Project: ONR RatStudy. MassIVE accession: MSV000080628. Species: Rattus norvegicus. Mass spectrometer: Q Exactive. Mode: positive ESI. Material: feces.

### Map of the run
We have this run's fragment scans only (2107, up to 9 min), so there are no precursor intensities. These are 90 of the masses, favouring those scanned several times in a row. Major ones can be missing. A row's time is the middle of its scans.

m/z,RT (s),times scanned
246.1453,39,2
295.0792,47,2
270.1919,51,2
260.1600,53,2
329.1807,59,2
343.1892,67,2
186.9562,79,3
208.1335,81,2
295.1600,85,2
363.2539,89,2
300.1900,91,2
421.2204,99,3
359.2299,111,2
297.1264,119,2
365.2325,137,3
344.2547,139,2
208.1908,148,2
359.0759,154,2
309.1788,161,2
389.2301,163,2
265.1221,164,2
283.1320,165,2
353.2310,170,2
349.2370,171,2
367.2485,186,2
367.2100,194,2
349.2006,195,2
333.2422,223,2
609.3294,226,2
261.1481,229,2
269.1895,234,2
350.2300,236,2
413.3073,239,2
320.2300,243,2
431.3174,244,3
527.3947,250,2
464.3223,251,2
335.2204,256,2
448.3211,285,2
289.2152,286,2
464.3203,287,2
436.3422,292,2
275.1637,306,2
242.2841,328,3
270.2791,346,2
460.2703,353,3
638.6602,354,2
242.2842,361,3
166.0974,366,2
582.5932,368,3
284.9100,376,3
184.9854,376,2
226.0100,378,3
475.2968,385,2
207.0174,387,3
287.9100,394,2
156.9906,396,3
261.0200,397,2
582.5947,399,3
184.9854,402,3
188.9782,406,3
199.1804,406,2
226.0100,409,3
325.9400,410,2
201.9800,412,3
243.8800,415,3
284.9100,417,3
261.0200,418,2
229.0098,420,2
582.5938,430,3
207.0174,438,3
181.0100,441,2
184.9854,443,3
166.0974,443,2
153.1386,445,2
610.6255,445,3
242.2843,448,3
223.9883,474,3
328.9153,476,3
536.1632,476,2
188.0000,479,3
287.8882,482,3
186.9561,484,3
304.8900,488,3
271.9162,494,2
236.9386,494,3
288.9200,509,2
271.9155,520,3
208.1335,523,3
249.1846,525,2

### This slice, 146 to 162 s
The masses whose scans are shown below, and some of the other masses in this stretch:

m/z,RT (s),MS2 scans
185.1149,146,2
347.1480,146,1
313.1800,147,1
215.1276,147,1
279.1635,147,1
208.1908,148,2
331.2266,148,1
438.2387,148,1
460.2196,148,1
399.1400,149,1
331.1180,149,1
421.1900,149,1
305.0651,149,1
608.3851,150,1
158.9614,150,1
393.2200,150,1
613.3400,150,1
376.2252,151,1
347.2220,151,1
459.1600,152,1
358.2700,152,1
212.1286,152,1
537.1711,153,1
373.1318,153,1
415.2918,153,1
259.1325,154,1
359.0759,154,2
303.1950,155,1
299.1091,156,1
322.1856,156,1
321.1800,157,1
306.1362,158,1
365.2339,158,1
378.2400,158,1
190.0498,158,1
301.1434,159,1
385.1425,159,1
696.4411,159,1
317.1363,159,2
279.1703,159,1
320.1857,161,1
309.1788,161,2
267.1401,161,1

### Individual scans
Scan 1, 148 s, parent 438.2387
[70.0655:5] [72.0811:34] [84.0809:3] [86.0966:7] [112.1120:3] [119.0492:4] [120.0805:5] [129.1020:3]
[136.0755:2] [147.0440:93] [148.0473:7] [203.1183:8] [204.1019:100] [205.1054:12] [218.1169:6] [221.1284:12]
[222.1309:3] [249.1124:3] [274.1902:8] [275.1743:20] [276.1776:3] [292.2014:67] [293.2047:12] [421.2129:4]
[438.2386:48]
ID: [M+H]+ of C25H31N3O4. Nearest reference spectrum Dicoumaroyl Spermidine, C(CCNC(=O)C=Cc1ccc(O)cc1)CNCCCNC(=O)C=Cc1ccc(O)cc1; the fit is partial, so an isomer is as likely.
Annotated peaks:
438.2386 C25H32N3O4+ (precursor)
421.2129 C25H29N2O4+ loss of NH3
292.2014 C16H26N3O2+ loss of C9H6O2
275.1743 C16H23N2O2+ loss of C9H9NO2
274.1902 C16H24N3O+ loss of C9H8O3
221.1284 C12H17N2O2+
204.1019 C12H14NO2+
203.1183 C12H15N2O+
147.0440 C9H7O2+
119.0492 C8H7O+
72.0811 C4H10N+

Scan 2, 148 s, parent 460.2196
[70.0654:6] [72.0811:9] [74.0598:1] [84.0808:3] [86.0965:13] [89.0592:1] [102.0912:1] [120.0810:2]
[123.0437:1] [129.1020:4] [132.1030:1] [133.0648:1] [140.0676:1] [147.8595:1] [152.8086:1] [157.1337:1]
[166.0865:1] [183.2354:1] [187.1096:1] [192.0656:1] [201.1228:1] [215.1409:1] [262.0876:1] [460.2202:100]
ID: Comes out with scan 1, and together they fit one molecule, C25H31N3O4, as [M+H]+ there and [M+Na]+ here. So this ion is probably C25H31N3NaO4+.
Structure candidates for C25H31N3O4 [M+Na]+, most likely first:
Dicoumaroyl Spermidine, O=C(C=Cc1ccc(O)cc1)NCCCCNCCCNC(=O)C=Cc1ccc(O)cc1 14%
O=C1CC(c2ccc(O)cc2)NCCCN(C(=O)C=Cc2ccc(O)cc2)CCCCN1 13%
Lunarine, O=C1CCC23C=CC(=O)NCCCCNCCCNC(=O)C=Cc4ccc(c2c4)OC3C1 8%
something else 65%
Annotated peaks:
460.2202 C25H31N3NaO4+ (precursor)
262.0876 C17H12NO2+ loss of C8H19N2NaO2
215.1409 C13H20NaO+
201.1228 C9H17N2O3+
192.0656 C10H10NO3+
187.1096 C11H16NaO+
166.0865 C9H12NO2+
157.1337 C8H17N2O+
133.0648 C9H9O+
132.1030 C6H14NO2+
129.1020 C6H13N2O+
123.0437 C7H7O2+
120.0810 C8H10N+
102.0912 C5H12NO+
86.0965 C5H12N+
84.0808 C5H10N+
74.0598 C3H8NO+
72.0811 C4H10N+
70.0654 C4H8N+

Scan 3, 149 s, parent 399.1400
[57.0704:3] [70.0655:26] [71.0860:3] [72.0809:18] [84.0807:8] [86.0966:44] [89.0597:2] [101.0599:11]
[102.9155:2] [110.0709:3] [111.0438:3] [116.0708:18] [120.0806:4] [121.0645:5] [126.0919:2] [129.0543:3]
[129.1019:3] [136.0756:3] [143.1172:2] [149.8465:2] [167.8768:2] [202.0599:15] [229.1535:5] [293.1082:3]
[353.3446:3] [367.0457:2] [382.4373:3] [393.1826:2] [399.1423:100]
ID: Low-mass fragments fit 126.0919 C7H12NO+, 120.0806 C8H10N+, 116.0708 C5H10NO2+, 86.0966 C5H12N+, 84.0807 C5H10N+, 72.0809 C4H10N+, 71.0860 C5H11+, 70.0655 C4H8N+, 57.0704 C4H9+. Possible markers: 86.0966 (leucine or isoleucine immonium), 84.0807 (lysine or pipecolate immonium), 70.0655 (proline immonium).

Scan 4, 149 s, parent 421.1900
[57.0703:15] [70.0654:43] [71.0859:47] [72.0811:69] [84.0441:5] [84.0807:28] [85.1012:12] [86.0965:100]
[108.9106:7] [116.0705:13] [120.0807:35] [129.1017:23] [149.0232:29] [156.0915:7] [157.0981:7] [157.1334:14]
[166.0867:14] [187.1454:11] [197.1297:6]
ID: Low-mass fragments fit 120.0807 C8H10N+, 116.0705 C5H10NO2+, 86.0965 C5H12N+, 85.1012 C6H13+, 84.0807 C5H10N+, 84.0441 C4H6NO+, 72.0811 C4H10N+, 71.0859 C5H11+, 70.0654 C4H8N+, 57.0703 C4H9+. Possible markers: 120.0807 (phenylalanine immonium), 86.0965 (leucine or isoleucine immonium), 84.0807 (lysine or pipecolate immonium). Formula candidates: C20H29N4O4S+, score 0.11.

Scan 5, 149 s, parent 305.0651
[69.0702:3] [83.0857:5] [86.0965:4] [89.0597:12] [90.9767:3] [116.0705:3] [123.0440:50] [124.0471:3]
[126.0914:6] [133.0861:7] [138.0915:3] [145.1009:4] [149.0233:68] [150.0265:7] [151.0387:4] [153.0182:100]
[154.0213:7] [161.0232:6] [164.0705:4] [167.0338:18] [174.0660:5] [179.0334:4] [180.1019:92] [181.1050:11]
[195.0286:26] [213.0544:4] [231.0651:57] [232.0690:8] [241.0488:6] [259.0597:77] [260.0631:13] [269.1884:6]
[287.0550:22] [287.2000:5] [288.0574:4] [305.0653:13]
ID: Tentatively Taxifolin, O=C1c2c(O)cc(O)cc2OC(c2ccc(O)c(O)c2)C1O (C15H12O7, [M+H]+). (p = 0.55).
Structure candidates for C15H12O7 [M+H]+, most likely first:
Taxifolin, O=C1c2c(O)cc(O)cc2OC(c2ccc(O)c(O)c2)C1O 55%
O=C1c2c(O)cc(O)cc2OC(c2cc(O)cc(O)c2)C1O 5%
something else 40%
Annotated peaks:
305.0653 C15H13O7+ (precursor)
287.0550 C15H11O6+ loss of H2O
259.0597 C14H11O5+ loss of CH2O2
241.0488 C14H9O4+ loss of CH2O2 + H2O
231.0651 C13H11O4+ loss of C2H2O3
213.0544 C13H9O3+ loss of C2H4O4
195.0286 C9H7O5+ loss of C6H6O2
167.0338 C8H7O4+ loss of C7H6O3
161.0232 C9H5O3+ loss of C6H8O4
153.0182 C7H5O4+ loss of C8H8O3
149.0233 C8H5O3+ loss of C7H8O4
123.0440 C7H7O2+ loss of C8H6O5

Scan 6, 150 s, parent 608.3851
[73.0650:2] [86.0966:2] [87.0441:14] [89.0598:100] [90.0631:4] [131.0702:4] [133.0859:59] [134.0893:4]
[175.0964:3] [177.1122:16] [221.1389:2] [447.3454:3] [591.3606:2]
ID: C26H54O14, [M+NH4]+: HO-PEG13-OH or an isomer (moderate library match). OCCOCCOCCOCCOCCOCCOCCOCCOCCOCCOCCOCCOCCO.
Annotated peaks:
221.1389 C10H21O5+
177.1122 C8H17O4+
133.0859 C6H13O3+
89.0598 C4H9O2+
87.0441 C4H7O2+
73.0650 C4H9O+

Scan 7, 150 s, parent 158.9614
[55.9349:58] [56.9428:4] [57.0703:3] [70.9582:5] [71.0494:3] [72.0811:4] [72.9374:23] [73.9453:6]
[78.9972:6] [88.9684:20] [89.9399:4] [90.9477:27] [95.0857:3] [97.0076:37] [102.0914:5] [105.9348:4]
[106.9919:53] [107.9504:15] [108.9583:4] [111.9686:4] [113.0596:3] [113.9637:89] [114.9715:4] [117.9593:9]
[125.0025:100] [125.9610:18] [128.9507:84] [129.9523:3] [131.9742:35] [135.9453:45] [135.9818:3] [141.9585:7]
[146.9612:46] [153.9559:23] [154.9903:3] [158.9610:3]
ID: Likely salt cluster ion. (p = 0.80)

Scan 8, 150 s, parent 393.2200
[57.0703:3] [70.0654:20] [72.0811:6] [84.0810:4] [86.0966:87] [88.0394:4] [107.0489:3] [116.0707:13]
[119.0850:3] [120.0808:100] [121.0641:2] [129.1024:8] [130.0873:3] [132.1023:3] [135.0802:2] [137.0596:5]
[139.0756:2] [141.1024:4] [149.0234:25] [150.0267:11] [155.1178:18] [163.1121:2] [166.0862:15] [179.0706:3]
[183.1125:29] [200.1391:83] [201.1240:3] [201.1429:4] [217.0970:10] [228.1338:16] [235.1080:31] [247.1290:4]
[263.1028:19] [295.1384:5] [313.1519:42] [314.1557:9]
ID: Low-mass fragments fit 120.0808 C8H10N+, 116.0707 C5H10NO2+, 86.0966 C5H12N+, 72.0811 C4H10N+, 70.0654 C4H8N+. Possible markers: 120.0808 (phenylalanine immonium), 86.0966 (leucine or isoleucine immonium), 70.0654 (proline immonium).

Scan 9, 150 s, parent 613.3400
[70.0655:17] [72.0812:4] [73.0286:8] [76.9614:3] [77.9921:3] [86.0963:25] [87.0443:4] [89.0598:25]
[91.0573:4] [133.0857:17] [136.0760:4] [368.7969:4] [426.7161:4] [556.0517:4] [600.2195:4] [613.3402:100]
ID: Comes out with scan 6, and together they fit one molecule, C26H54O14, as [M+NH4]+ there and [M+Na]+ here. Going by this scan only: Low-mass fragments fit 89.0598 C4H9O2+, 87.0443 C4H7O2+, 86.0963 C5H12N+, 73.0286 C3H5O2+, 72.0812 C4H10N+, 70.0655 C4H8N+. Possible markers: 89.0598 (polyethylene glycol unit), 86.0963 (leucine or isoleucine immonium), 70.0655 (proline immonium).

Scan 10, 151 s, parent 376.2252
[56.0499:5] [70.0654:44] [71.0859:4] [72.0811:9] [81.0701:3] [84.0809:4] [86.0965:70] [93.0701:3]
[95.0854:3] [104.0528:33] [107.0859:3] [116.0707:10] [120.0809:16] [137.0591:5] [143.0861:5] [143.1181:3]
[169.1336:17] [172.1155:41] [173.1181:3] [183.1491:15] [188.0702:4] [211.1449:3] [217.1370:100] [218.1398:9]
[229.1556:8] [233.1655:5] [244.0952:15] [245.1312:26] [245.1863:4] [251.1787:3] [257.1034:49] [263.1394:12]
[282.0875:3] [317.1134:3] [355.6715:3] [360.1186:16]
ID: Likely formula C20H29N3O4 ([M+H]+, ion C20H30N3O4+). (p = 0.72).
Annotated peaks:
263.1394 C14H19N2O3+ loss of C6H11NO
257.1034 C15H15NO3+•
245.1312 C19H17+
244.0952 C14H14NO3+ loss of C6H16N2O
233.1655 C14H21N2O+ loss of C6H9NO3
229.1556 C11H21N2O3+ loss of C9H9NO
188.0702 C11H10NO2+ loss of C9H20N2O2
183.1491 C10H19N2O+ loss of C10H11NO3
169.1336 C9H17N2O+
143.0861 C11H11+
137.0591 C8H9O2+
120.0809 C8H10N+
116.0707 C5H10NO2+
86.0965 C5H12N+
72.0811 C4H10N+
70.0654 C4H8N+
56.0499 C3H6N+

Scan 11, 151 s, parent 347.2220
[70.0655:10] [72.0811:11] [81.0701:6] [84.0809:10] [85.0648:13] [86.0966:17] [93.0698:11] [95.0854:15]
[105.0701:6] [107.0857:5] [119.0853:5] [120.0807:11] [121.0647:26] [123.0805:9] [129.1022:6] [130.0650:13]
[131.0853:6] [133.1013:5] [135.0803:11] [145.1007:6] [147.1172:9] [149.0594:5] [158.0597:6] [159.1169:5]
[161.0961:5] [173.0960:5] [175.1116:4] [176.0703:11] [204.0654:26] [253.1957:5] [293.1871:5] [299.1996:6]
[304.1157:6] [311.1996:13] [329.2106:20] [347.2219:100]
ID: Neutral losses: H2O to 329.2106, 2 H2O to 311.1996. Low-mass fragments fit 159.1169 C12H15+, 147.1172 C11H15+, 145.1007 C11H13+, 133.1013 C10H13+, 131.0853 C10H11+, 130.0650 C9H8N+, 120.0807 C8H10N+, 119.0853 C9H11+, 107.0857 C8H11+, 105.0701 C8H9+, 95.0854 C7H11+, 93.0698 C7H9+, 86.0966 C5H12N+, 84.0809 C5H10N+, 81.0701 C6H9+, 72.0811 C4H10N+, 70.0655 C4H8N+. Possible markers: 130.0650 (indole methylene), 120.0807 (phenylalanine immonium), 86.0966 (leucine or isoleucine immonium).

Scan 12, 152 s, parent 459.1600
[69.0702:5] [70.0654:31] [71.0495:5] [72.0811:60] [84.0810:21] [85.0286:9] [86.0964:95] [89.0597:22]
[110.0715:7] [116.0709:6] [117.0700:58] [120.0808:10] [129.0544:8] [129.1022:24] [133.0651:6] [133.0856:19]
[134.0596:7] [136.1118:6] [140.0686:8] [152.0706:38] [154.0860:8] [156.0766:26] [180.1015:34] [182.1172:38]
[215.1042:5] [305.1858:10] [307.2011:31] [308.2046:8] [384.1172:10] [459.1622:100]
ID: Low-mass fragments fit 136.1118 C9H14N+, 120.0808 C8H10N+, 117.0700 C9H9+, 116.0709 C5H10NO2+, 89.0597 C4H9O2+, 86.0964 C5H12N+, 85.0286 C4H5O2+, 84.0810 C5H10N+, 72.0811 C4H10N+, 70.0654 C4H8N+, 69.0702 C5H9+. Possible markers: 89.0597 (polyethylene glycol unit), 86.0964 (leucine or isoleucine immonium), 84.0810 (lysine or pipecolate immonium). Formula candidates: C19H27N2O11+, score 0.37.

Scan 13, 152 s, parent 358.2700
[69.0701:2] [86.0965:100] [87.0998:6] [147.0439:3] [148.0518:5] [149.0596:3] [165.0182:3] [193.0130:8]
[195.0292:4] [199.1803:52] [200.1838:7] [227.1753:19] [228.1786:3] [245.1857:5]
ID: Likely formula C18H35N3O4 ([M+H]+, ion C18H36N3O4+). (p = 0.97).
Structure candidates for C18H35N3O4 [M+H]+, most likely first:
Leu-leu-leu, CC(C)CC(N)C(=O)NC(CC(C)C)C(=O)NC(CC(C)C)C(=O)O 15%
Ile-Ile-Ile, CCC(C)C(N)C(=O)NC(C(=O)NC(C(=O)O)C(C)CC)C(C)CC 4%
something else 81%
Annotated peaks:
245.1857 C12H25N2O3+ loss of C6H11NO
227.1753 C12H23N2O2+ loss of C6H13NO2
199.1803 C11H23N2O+ loss of C7H13NO3
86.0965 C5H12N+

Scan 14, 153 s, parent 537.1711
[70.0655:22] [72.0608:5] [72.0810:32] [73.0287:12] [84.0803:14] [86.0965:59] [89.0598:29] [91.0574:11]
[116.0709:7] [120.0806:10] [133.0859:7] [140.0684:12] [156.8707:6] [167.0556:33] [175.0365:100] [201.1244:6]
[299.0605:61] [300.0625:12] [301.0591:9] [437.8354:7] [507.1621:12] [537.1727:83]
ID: Neutral losses: CH2O to 507.1621. Low-mass fragments fit 120.0806 C8H10N+, 116.0709 C5H10NO2+, 89.0598 C4H9O2+, 86.0965 C5H12N+, 84.0803 C5H10N+, 73.0287 C3H5O2+, 72.0810 C4H10N+, 70.0655 C4H8N+. Possible markers: 89.0598 (polyethylene glycol unit), 86.0965 (leucine or isoleucine immonium), 70.0655 (proline immonium).

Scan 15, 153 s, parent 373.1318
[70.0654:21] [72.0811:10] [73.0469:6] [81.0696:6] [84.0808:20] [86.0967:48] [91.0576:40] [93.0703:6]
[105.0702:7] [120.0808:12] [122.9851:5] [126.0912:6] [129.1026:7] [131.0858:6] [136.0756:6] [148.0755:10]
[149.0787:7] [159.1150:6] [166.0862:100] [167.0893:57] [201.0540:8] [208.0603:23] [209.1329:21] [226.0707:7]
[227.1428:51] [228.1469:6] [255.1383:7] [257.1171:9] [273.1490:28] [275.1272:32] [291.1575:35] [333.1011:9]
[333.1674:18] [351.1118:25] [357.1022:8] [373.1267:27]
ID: Low-mass fragments fit 131.0858 C10H11+, 120.0808 C8H10N+, 105.0702 C8H9+, 93.0703 C7H9+, 86.0967 C5H12N+, 84.0808 C5H10N+, 81.0696 C6H9+, 72.0811 C4H10N+, 70.0654 C4H8N+. Possible markers: 86.0967 (leucine or isoleucine immonium), 84.0808 (lysine or pipecolate immonium), 70.0654 (proline immonium). Formula candidates: C18H21N4O3S+, score 0.25.

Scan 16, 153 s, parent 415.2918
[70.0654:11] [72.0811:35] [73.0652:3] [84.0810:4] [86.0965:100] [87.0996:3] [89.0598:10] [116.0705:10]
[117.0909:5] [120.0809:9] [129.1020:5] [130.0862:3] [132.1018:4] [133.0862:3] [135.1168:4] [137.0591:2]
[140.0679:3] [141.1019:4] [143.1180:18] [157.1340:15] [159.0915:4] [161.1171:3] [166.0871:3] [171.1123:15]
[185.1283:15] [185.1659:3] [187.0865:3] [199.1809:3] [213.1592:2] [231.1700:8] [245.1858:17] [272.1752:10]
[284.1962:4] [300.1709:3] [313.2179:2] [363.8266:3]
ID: [M+H]+ of C20H38N4O5; a weak lead is CC(C)CC(NC(=O)C(CC(C)C)NC(=O)C(NC(=O)C(C)N)C(C)C)C(=O)O or something close to it. (p = 0.50).
Annotated peaks:
245.1858 C12H25N2O3+ loss of C8H14N2O2
231.1700 C11H23N2O3+ loss of C9H16N2O2
185.1283 C9H17N2O2+
171.1123 C8H15N2O2+
157.1340 C8H17N2O+
143.1180 C7H15N2O+
129.1020 C6H13N2O+
120.0809 C8H10N+
117.0909 C6H13O2+
116.0705 C5H10NO2+
86.0965 C5H12N+
84.0810 C5H10N+
72.0811 C4H10N+
70.0654 C4H8N+

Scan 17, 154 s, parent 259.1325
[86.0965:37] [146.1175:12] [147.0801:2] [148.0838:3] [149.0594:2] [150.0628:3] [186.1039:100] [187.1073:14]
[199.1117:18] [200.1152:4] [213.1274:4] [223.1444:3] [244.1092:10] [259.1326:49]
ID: Neutral losses: C2H4O2 to 199.1117. Low-mass fragments fit 86.0965 C5H12N+. Possible markers: 86.0965 (leucine or isoleucine immonium).

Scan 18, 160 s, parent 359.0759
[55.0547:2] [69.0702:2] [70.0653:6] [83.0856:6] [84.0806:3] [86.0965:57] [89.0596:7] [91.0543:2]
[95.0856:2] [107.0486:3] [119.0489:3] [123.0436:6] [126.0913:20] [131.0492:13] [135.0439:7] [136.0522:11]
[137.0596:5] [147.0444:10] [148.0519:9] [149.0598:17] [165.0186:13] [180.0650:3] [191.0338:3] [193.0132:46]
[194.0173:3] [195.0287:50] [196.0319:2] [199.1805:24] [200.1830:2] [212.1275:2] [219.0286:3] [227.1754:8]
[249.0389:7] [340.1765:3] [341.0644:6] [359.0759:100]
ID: Neutral losses: H2O to 341.0644. Low-mass fragments fit 89.0596 C4H9O2+, 86.0965 C5H12N+, 83.0856 C6H11+, 70.0653 C4H8N+. Possible markers: 86.0965 (leucine or isoleucine immonium).

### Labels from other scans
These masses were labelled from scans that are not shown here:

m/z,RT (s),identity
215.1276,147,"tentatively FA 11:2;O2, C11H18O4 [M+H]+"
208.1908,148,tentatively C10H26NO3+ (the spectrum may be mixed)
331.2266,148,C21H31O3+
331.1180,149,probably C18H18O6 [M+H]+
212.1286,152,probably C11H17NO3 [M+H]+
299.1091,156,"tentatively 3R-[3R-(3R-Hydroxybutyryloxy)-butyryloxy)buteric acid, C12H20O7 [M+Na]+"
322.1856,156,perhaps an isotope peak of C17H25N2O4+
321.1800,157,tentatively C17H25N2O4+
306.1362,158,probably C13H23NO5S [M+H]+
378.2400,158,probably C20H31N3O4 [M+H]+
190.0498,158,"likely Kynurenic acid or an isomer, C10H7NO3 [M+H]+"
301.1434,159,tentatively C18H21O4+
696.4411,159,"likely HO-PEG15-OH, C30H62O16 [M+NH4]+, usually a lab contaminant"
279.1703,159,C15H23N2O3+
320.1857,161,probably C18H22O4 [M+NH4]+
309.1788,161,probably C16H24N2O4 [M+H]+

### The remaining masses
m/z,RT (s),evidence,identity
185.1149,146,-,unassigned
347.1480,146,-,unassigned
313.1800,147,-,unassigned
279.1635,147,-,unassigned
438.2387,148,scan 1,"tentatively Dicoumaroyl Spermidine or an isomer, C25H31N3O4 [M+H]+"
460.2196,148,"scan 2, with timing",probably [M+Na]+ of the molecule that gives 438.2387 (tentatively Dicoumaroyl Spermidine or an isomer)
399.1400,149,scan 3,unassigned
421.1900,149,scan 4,unassigned
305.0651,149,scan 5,"tentatively Taxifolin, C15H12O7 [M+H]+"
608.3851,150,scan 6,"tentatively HO-PEG13-OH or an isomer, C26H54O14 [M+NH4]+, usually a lab contaminant"
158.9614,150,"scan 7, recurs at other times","probably a salt cluster ion (perhaps background, or a peak's tail)"
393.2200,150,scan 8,unassigned
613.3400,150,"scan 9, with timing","probably [M+Na]+ of the molecule that gives 608.3851 (tentatively HO-PEG13-OH or an isomer), usually a lab contaminant"
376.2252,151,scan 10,probably C20H29N3O4 [M+H]+
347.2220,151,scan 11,unassigned
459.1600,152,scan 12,unassigned
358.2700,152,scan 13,probably C18H35N3O4 [M+H]+
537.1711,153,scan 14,unassigned
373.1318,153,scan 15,unassigned
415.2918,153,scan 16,"tentatively CC(C)CC(NC(=O)C(CC(C)C)NC(=O)C(NC(=O)C(C)N)C(C)C)C(=O)O or an isomer, C20H38N4O5 [M+H]+"
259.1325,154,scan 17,unassigned
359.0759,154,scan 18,unassigned
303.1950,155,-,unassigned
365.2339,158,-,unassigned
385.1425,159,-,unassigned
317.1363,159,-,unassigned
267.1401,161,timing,probably [M+H-2H2O]+ of the molecule that gives 320.1857 (C18H22O4)

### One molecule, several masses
- At 148 s, 2 masses probably come from one molecule, tentatively Dicoumaroyl Spermidine or an isomer (C25H31N3O4): 438.2387 [M+H]+ and 460.2196 [M+Na]+.
- At 150 s, 2 masses probably come from one molecule, tentatively HO-PEG13-OH or an isomer (C26H54O14), usually a lab contaminant: 608.3851 [M+NH4]+ and 613.3400 [M+Na]+.
- At 161 s, 2 masses probably come from one molecule, C18H22O4: 320.1857 [M+NH4]+ and 267.1401 [M+H-2H2O]+.